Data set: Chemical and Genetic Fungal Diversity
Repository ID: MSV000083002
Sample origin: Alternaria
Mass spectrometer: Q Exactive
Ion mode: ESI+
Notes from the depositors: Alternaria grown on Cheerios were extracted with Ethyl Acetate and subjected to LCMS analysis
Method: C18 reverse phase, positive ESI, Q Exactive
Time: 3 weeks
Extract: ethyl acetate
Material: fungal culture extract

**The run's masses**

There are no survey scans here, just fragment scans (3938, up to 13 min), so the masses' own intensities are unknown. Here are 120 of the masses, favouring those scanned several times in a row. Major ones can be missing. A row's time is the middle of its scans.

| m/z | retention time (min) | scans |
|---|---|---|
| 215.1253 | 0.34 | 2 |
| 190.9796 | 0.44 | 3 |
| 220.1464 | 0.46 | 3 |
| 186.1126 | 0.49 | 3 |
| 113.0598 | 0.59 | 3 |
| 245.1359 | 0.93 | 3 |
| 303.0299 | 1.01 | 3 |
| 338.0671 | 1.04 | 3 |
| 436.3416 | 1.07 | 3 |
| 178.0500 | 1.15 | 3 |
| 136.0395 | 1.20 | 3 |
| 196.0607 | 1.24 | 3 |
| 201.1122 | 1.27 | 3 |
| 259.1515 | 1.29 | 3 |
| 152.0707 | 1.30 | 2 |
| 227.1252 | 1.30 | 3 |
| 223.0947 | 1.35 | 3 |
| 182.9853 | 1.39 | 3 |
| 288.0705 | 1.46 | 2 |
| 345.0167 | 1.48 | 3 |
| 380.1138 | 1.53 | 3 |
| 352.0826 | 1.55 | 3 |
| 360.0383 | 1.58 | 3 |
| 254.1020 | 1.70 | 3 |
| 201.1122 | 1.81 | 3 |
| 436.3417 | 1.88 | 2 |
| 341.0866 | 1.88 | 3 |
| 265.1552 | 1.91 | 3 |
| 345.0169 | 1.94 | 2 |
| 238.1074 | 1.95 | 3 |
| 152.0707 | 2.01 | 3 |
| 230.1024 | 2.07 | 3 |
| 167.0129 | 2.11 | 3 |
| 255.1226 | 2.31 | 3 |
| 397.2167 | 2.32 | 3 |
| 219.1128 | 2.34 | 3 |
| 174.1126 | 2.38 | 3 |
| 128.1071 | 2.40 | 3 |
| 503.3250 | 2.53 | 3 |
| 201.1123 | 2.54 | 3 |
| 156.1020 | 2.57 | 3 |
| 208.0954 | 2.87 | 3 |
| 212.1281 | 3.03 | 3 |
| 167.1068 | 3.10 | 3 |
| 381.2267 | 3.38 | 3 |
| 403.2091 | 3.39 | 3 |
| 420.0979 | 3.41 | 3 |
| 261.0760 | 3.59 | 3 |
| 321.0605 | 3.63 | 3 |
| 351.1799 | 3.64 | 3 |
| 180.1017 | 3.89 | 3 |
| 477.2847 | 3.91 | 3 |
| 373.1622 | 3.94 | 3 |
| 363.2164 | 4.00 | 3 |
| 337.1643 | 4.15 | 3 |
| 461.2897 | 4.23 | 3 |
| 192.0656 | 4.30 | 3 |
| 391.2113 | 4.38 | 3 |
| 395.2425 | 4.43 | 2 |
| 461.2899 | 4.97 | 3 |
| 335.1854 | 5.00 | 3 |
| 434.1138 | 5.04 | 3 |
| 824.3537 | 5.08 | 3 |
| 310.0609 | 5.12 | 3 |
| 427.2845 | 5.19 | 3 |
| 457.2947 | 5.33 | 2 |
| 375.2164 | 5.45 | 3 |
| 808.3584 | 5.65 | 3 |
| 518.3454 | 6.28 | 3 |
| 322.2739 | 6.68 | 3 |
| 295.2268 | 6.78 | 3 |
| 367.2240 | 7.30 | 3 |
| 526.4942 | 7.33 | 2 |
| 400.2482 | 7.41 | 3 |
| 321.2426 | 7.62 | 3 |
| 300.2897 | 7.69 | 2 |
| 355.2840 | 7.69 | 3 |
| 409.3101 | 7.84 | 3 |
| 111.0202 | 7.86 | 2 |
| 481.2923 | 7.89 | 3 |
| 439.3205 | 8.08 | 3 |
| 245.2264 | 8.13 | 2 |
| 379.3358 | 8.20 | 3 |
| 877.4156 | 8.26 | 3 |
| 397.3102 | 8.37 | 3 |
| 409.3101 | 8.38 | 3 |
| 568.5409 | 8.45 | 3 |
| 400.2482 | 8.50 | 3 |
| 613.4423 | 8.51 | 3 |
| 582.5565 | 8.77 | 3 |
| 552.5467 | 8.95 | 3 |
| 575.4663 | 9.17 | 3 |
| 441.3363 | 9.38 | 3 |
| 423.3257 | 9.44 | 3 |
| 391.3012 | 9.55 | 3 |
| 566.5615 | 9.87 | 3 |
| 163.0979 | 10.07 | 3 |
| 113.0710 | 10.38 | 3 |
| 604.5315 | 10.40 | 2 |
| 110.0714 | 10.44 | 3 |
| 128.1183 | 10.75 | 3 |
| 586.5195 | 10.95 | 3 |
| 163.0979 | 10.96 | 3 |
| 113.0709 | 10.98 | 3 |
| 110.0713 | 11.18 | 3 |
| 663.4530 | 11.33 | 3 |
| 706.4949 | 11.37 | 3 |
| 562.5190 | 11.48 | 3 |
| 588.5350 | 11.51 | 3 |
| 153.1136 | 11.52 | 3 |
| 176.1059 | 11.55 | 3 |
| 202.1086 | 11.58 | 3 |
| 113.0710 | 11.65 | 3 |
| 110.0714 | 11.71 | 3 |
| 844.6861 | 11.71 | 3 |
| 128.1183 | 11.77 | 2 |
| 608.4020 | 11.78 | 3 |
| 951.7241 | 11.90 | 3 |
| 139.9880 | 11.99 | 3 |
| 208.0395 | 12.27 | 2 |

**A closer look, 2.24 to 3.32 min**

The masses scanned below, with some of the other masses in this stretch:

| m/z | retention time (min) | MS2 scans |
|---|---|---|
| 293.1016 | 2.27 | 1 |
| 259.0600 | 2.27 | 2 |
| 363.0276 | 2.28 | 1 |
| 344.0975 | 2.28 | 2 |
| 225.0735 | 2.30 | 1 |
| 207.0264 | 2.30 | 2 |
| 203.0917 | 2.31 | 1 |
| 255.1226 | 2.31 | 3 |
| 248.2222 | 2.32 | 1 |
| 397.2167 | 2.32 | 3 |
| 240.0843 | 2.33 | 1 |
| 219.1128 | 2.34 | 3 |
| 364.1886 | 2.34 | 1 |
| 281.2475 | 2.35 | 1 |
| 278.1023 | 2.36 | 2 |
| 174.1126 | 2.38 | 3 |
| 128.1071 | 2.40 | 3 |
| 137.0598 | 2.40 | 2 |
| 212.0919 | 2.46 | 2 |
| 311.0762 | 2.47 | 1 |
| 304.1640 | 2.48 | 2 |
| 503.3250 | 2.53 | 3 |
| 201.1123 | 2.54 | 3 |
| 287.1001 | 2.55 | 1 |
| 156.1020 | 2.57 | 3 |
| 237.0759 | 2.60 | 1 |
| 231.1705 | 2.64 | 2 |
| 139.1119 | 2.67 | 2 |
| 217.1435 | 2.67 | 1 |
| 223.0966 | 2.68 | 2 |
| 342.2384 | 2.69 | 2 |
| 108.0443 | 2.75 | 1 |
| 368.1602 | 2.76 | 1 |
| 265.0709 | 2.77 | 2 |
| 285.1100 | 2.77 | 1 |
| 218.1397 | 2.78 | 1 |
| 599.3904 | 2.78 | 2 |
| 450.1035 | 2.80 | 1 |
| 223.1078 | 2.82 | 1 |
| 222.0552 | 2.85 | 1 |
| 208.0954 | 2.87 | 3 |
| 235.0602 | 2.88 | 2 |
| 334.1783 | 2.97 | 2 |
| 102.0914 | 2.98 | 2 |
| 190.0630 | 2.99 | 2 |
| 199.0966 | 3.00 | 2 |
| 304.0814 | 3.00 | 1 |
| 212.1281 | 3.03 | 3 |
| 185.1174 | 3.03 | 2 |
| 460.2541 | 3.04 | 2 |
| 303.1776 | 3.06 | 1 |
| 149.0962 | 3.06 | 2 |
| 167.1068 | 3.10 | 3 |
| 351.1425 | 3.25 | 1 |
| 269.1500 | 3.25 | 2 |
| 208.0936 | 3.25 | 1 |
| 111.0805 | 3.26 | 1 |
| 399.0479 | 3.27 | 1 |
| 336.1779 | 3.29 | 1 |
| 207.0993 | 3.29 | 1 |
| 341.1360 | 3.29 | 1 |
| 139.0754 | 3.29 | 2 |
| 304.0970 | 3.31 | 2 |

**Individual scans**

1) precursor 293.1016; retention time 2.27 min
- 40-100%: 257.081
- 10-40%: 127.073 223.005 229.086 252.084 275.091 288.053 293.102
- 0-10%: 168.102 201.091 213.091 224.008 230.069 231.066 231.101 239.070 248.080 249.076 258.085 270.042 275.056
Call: Likely Altenuene, COc1cc(O)c2c(c1)C1=CC(O)C(O)CC1(C)OC2=O (C15H16O6, [M+H]+).
Ranked candidates for C15H16O6 [M+H]+: Altenuene, COc1cc(O)c2c(c1)C1=CC(O)C(O)CC1(C)OC2=O, p=0.86; none of these, p=0.14
Peaks: 201.091: C13H13O2+; 213.091: C14H13O2+; 229.086: C14H13O3+; 231.066: C13H11O4+; 231.101: C14H15O3+; 239.070: C15H11O3+; 249.076: C13H13O5+; 257.081: C15H13O4+; 275.091: C15H15O5+; 293.102: precursor

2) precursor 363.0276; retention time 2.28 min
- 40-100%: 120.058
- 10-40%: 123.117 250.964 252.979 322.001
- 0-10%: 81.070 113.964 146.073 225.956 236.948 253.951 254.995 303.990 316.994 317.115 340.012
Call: Likely iron adduct ion: FeC14H15N2O6+.

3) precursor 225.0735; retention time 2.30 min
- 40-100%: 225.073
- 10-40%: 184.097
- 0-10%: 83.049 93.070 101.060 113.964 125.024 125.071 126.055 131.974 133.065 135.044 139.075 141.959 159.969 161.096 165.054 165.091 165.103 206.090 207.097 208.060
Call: Ion formula probably C9H14NaO5+.

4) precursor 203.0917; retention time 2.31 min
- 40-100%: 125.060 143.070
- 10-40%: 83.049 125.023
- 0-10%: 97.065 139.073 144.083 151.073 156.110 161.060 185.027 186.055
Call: Ion C9H15O5+, likely [M+H]+ of C9H14O5; structure open.
Peaks: 83.049: C5H7O+; 97.065: C6H9O+; 125.023: C6H5O3+; 125.060: C7H9O2+; 143.070: C7H11O3+

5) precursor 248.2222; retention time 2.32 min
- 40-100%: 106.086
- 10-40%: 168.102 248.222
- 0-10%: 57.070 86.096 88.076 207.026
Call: Ion C13H30NO3+, likely [M+H]+ of C13H29NO3; structure open. Class: Organonitrogen compounds.
Peaks: 57.070: C4H9+; 86.096: C5H12N+; 88.076: C4H10NO+; 106.086: C4H12NO2+; 248.222: precursor

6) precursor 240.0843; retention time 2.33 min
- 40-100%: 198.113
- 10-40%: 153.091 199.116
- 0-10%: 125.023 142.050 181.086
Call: Ion formula C9H15NNaO5+; adduct and structure open. Another ion of the same compound would help confirm this. Some main peaks are unassigned, so the spectrum may be mixed.

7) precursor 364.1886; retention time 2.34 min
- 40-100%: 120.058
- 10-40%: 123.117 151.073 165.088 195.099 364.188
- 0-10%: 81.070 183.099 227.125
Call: Ion C17H31ClNO5+, likely [M+H]+ of C17H30ClNO5; structure open.
Ranked candidates for C17H30ClNO5 [M+H]+: CC1(C)CC(OC(=O)CCC(=O)OCCO)CC(C)(C)N1CCCl (in silico), p=0.18; none of these, p=0.82
Peaks: 81.070: C6H9+; 120.058: C5H11ClN+; 123.117: C9H15+; 364.188: precursor

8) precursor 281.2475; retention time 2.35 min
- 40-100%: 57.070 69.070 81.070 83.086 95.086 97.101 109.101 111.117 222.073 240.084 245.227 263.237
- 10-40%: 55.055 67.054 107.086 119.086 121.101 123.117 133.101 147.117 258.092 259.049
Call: Neutral losses: H2O to 263.237, 2 H2O to 245.227. By mass alone: 123.117 C9H15+, 111.117 C8H15+, 109.101 C8H13+, 107.086 C8H11+, 97.101 C7H13+, 95.086 C7H11+, 83.086 C6H11+, 81.070 C6H9+, 69.070 C5H9+, 67.054 C5H7+, 57.070 C4H9+, 55.055 C4H7+.

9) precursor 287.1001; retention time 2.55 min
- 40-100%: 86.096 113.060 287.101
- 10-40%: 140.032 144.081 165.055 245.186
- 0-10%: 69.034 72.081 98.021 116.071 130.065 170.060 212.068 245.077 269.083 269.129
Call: Ion C13H16N2NaO4+, likely [M+Na]+ of C13H16N2O4; structure open. Class: Carboxylic acids and derivatives.
Ranked candidates for C13H16N2O4 [M+Na]+: 2-[[(2S)-2-acetamido-3-phenylpropanoyl]amino]acetic acid, CC(=O)NC(Cc1ccccc1)C(=O)NCC(=O)O, p=0.13; none of these, p=0.87
Peaks: 69.034: C4H5O+; 72.081: C4H10N+; 86.096: C5H12N+; 98.021: C2H5NNaO2+; 113.060: C6H9O2+; 116.071: C5H10NO2+; 130.065: C9H8N+; 140.032: C4H7NNaO3+; 144.081: C10H10N+; 165.055: C9H9O3+; 170.060: C11H8NO+; 212.068: C11H11NNaO2+; 287.101: precursor

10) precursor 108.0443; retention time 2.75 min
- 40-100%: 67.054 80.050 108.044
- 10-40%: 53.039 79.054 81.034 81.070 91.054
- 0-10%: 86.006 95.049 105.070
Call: Ion formula C6H6NO+; adduct and structure open.
Peaks: 53.039: C4H5+; 80.050: C5H6N+; 81.034: C5H5O+; 108.044: precursor

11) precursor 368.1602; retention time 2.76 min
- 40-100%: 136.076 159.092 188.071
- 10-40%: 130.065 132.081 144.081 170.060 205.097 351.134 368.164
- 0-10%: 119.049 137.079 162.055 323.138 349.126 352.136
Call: Ion C20H22N3O4+, likely [M+H]+ of C20H21N3O4; structure open. Class: Carboxylic acids and derivatives.
Ranked candidates for C20H21N3O4 [M+H]+: YW dipeptide, NC(Cc1ccc(O)cc1)C(=O)NC(Cc1c[nH]c2ccccc12)C(=O)O, p=0.50; Tryptophyltyrosine, NC(Cc1c[nH]c2ccccc12)C(=O)NC(Cc1ccc(O)cc1)C(=O)O, p=0.09; NC(Cc1ccc(O)cc1)C(=O)OC(=O)C(N)Cc1c[nH]c2ccccc12, p=0.07; NC(Cc1ccc(OC(=O)C(N)Cc2c[nH]c3ccccc23)cc1)C(=O)O, p=0.03; none of these, p=0.31
Peaks: 119.049: C8H7O+; 130.065: C9H8N+; 132.081: C9H10N+; 136.076: C8H10NO+; 144.081: C10H10N+; 159.092: C10H11N2+; 162.055: C9H8NO2+; 170.060: C11H8NO+; 188.071: C11H10NO2+; 205.097: C11H13N2O2+; 323.138: C19H19N2O3+; 351.134: C20H19N2O4+; 368.164: precursor

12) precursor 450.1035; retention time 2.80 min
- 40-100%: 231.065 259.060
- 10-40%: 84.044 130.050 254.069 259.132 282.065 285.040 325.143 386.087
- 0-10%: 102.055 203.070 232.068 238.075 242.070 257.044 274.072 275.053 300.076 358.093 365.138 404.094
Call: Ion C20H20NO11+, likely [M+H]+ of C20H19NO11; structure open. Class: Carboxylic acids and derivatives.
Peaks: 84.044: C4H6NO+; 102.055: C4H8NO2+; 130.050: C5H8NO3+; 203.070: C12H11O3+; 231.065: C13H11O4+; 257.044: C14H9O5+; 259.060: C14H11O5+; 274.072: C14H12NO5+; 285.040: C15H9O6+; 358.093: C18H16NO7+; 386.087: C19H16NO8+

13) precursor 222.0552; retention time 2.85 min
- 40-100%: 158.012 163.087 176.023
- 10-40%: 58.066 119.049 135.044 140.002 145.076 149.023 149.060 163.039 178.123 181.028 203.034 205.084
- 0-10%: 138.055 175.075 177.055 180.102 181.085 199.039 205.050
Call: Likely calcium adduct ion: CaC8H12N3O2+.

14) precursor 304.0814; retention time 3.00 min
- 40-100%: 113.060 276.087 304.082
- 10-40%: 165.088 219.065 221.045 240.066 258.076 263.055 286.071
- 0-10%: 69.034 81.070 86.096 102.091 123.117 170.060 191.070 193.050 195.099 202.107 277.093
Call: Ion formula C15H14NO6+; adduct and structure open.
Peaks: 69.034: C4H5O+; 81.070: C6H9+; 113.060: C6H9O2+; 170.060: C11H8NO+; 191.070: C11H11O3+; 193.050: C10H9O4+; 219.065: C12H11O4+; 221.045: C11H9O5+; 240.066: C14H10NO3+; 258.076: C14H12NO4+; 263.055: C13H11O6+; 276.087: C14H14NO5+; 286.071: C15H12NO5+; 304.082: precursor

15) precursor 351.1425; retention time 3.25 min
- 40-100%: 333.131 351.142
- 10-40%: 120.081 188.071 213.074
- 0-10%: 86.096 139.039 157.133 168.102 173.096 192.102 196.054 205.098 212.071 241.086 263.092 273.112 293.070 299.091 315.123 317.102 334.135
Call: Likely calcium adduct ion: CaC16H27N2O2S+.

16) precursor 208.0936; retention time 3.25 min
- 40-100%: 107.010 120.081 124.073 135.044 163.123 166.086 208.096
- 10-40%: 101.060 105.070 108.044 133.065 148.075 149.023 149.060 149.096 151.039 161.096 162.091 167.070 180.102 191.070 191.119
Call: Ion formula probably C9H15NNaO3+. Another ion of the same compound would help confirm this.
Peaks: 101.060: C5H9O2+; 105.070: C8H9+; 107.010: C4H4NaO2+; 108.044: C6H6NO+; 120.081: C8H10N+; 124.073: C5H11NNaO+; 133.065: C9H9O+; 135.044: C8H7O2+; 148.075: C9H10NO+; 149.060: C9H9O2+; 166.086: C9H12NO2+; 167.070: C9H11O3+; 208.096: precursor

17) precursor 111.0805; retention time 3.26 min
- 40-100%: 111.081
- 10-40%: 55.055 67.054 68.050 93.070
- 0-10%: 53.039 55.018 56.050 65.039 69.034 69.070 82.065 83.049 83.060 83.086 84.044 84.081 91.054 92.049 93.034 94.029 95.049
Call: Neutral losses: H2O to 93.070, CO to 83.086, C2H4 to 83.049, C2H2O to 69.070. By mass alone: 95.049 C6H7O+, 93.070 C7H9+, 83.086 C6H11+, 83.060 C4H7N2+, 83.049 C5H7O+, 82.065 C5H8N+, 69.070 C5H9+, 69.034 C4H5O+, 68.050 C4H6N+, 67.054 C5H7+, 65.039 C5H5+, 56.050 C3H6N+, 55.055 C4H7+, 55.018 C3H3O+, 53.039 C4H5+.

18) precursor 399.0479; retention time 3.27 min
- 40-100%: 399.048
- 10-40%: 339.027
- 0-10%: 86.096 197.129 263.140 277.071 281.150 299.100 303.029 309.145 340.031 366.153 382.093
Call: Ion formula probably C15H18Cl2N2NaO5+. Another ion of the same compound would help confirm this.
Peaks: 86.096: C5H12N+; 197.129: C10H17N2O2+; 277.071: C12H15ClN2NaO2+; 299.100: C14H16N2NaO4+; 303.029: C12H13Cl2N2O3+; 339.027: C13H14Cl2N2NaO3+; 399.048: precursor

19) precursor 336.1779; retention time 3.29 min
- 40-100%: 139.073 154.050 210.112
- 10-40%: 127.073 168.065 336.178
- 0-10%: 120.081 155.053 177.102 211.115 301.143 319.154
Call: Ion formula probably C16H27NNaO5+. Another ion of the same compound would help confirm this.
Peaks: 120.081: C8H10N+; 127.073: C5H12NaO2+; 139.073: C6H12NaO2+; 154.050: C7H8NO3+; 168.065: C8H10NO3+; 210.112: C11H16NO3+; 336.178: precursor

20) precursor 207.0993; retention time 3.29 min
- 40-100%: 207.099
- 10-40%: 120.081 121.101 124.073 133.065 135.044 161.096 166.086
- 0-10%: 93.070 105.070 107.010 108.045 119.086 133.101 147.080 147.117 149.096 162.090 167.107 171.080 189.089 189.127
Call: Neutral losses: H2O to 189.089. By mass alone: 93.070 C7H9+.

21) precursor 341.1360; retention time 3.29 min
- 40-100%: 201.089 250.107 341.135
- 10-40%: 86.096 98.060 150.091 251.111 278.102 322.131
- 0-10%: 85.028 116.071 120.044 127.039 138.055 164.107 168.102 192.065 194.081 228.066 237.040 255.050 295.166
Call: By mass alone: 164.107 C10H14NO+, 150.091 C9H12NO+, 138.055 C7H8NO2+, 127.039 C6H7O3+, 116.071 C5H10NO2+, 98.060 C5H8NO+, 86.096 C5H12N+, 85.028 C4H5O2+.

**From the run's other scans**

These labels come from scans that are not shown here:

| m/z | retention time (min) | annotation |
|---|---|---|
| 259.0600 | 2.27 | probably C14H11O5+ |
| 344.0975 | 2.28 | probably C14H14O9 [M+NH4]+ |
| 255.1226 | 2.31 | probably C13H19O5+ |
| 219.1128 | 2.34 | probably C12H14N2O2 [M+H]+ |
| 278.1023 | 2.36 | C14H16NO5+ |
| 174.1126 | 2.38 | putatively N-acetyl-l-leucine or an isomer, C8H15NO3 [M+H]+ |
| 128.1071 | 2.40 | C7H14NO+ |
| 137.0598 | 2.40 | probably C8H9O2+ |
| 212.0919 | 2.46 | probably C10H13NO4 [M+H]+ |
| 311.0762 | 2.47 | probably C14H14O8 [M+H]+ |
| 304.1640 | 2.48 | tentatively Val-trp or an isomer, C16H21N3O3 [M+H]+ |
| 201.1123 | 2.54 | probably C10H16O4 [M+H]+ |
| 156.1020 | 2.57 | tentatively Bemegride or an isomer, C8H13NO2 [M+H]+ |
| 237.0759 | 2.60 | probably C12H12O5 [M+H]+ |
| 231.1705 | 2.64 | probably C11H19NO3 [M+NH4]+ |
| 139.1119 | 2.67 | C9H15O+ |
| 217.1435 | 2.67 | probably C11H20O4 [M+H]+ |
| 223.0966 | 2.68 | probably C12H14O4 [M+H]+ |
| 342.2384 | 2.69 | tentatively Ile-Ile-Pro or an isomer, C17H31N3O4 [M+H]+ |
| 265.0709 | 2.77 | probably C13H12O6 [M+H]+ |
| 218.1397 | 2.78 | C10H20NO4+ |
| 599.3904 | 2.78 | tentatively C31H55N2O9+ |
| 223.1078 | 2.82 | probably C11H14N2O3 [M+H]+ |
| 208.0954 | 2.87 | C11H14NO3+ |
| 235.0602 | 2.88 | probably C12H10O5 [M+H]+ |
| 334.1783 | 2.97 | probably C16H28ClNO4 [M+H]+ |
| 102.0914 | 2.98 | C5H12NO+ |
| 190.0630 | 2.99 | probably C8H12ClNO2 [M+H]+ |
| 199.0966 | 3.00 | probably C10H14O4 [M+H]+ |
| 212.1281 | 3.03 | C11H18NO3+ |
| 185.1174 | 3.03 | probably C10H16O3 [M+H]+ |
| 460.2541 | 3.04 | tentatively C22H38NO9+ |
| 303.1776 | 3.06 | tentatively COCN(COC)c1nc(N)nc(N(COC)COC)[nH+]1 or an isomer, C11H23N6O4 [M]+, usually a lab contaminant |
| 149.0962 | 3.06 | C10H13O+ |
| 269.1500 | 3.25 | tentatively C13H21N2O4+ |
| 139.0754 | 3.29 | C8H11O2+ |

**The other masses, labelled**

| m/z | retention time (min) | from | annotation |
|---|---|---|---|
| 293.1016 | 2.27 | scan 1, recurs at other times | likely Altenuene, C15H16O6 [M+H]+ (perhaps background, or a peak's tail) |
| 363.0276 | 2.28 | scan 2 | probably an iron adduct ion |
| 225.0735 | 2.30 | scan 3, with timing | probably [M+Na]+ of the molecule that gives 203.0917 (C9H14O5) |
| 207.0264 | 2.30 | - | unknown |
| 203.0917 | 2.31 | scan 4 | probably C9H14O5 [M+H]+ |
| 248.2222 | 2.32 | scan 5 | probably C13H29NO3 [M+H]+ |
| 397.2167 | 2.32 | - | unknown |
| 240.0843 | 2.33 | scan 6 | probably C9H15NNaO5+ (the spectrum may be mixed) |
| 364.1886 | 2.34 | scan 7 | probably C17H30ClNO5 [M+H]+ |
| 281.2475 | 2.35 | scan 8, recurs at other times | unknown (perhaps background, or a peak's tail) |
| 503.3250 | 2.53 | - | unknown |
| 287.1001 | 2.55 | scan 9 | probably C13H16N2O4 [M+Na]+ |
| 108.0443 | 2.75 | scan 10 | C6H6NO+ |
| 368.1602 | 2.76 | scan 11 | probably C20H21N3O4 [M+H]+ |
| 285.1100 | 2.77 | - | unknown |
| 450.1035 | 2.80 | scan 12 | probably C20H19NO11 [M+H]+ |
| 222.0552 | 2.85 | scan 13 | probably a calcium adduct ion |
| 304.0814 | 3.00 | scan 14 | C15H14NO6+ |
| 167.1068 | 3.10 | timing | probably [M+H-H2O]+ of the molecule that gives 185.1174 (C10H16O3) |
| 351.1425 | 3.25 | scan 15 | probably a calcium adduct ion |
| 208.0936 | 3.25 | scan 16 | tentatively C9H15NNaO3+ |
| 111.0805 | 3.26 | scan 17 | unknown |
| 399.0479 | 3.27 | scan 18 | tentatively C15H18Cl2N2NaO5+ |
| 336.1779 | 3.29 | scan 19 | tentatively C16H27NNaO5+ |
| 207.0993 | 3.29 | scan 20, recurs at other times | unknown (perhaps background, or a peak's tail) |
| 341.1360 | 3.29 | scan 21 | unknown |
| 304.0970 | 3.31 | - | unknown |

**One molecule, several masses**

- At 2.31 min, 2 masses probably come from one molecule, C9H14O5: 203.0917 [M+H]+ and 225.0735 [M+Na]+.
- At 3.03 min, 2 masses probably come from one molecule, C10H16O3: 185.1174 [M+H]+ and 167.1068 [M+H-H2O]+.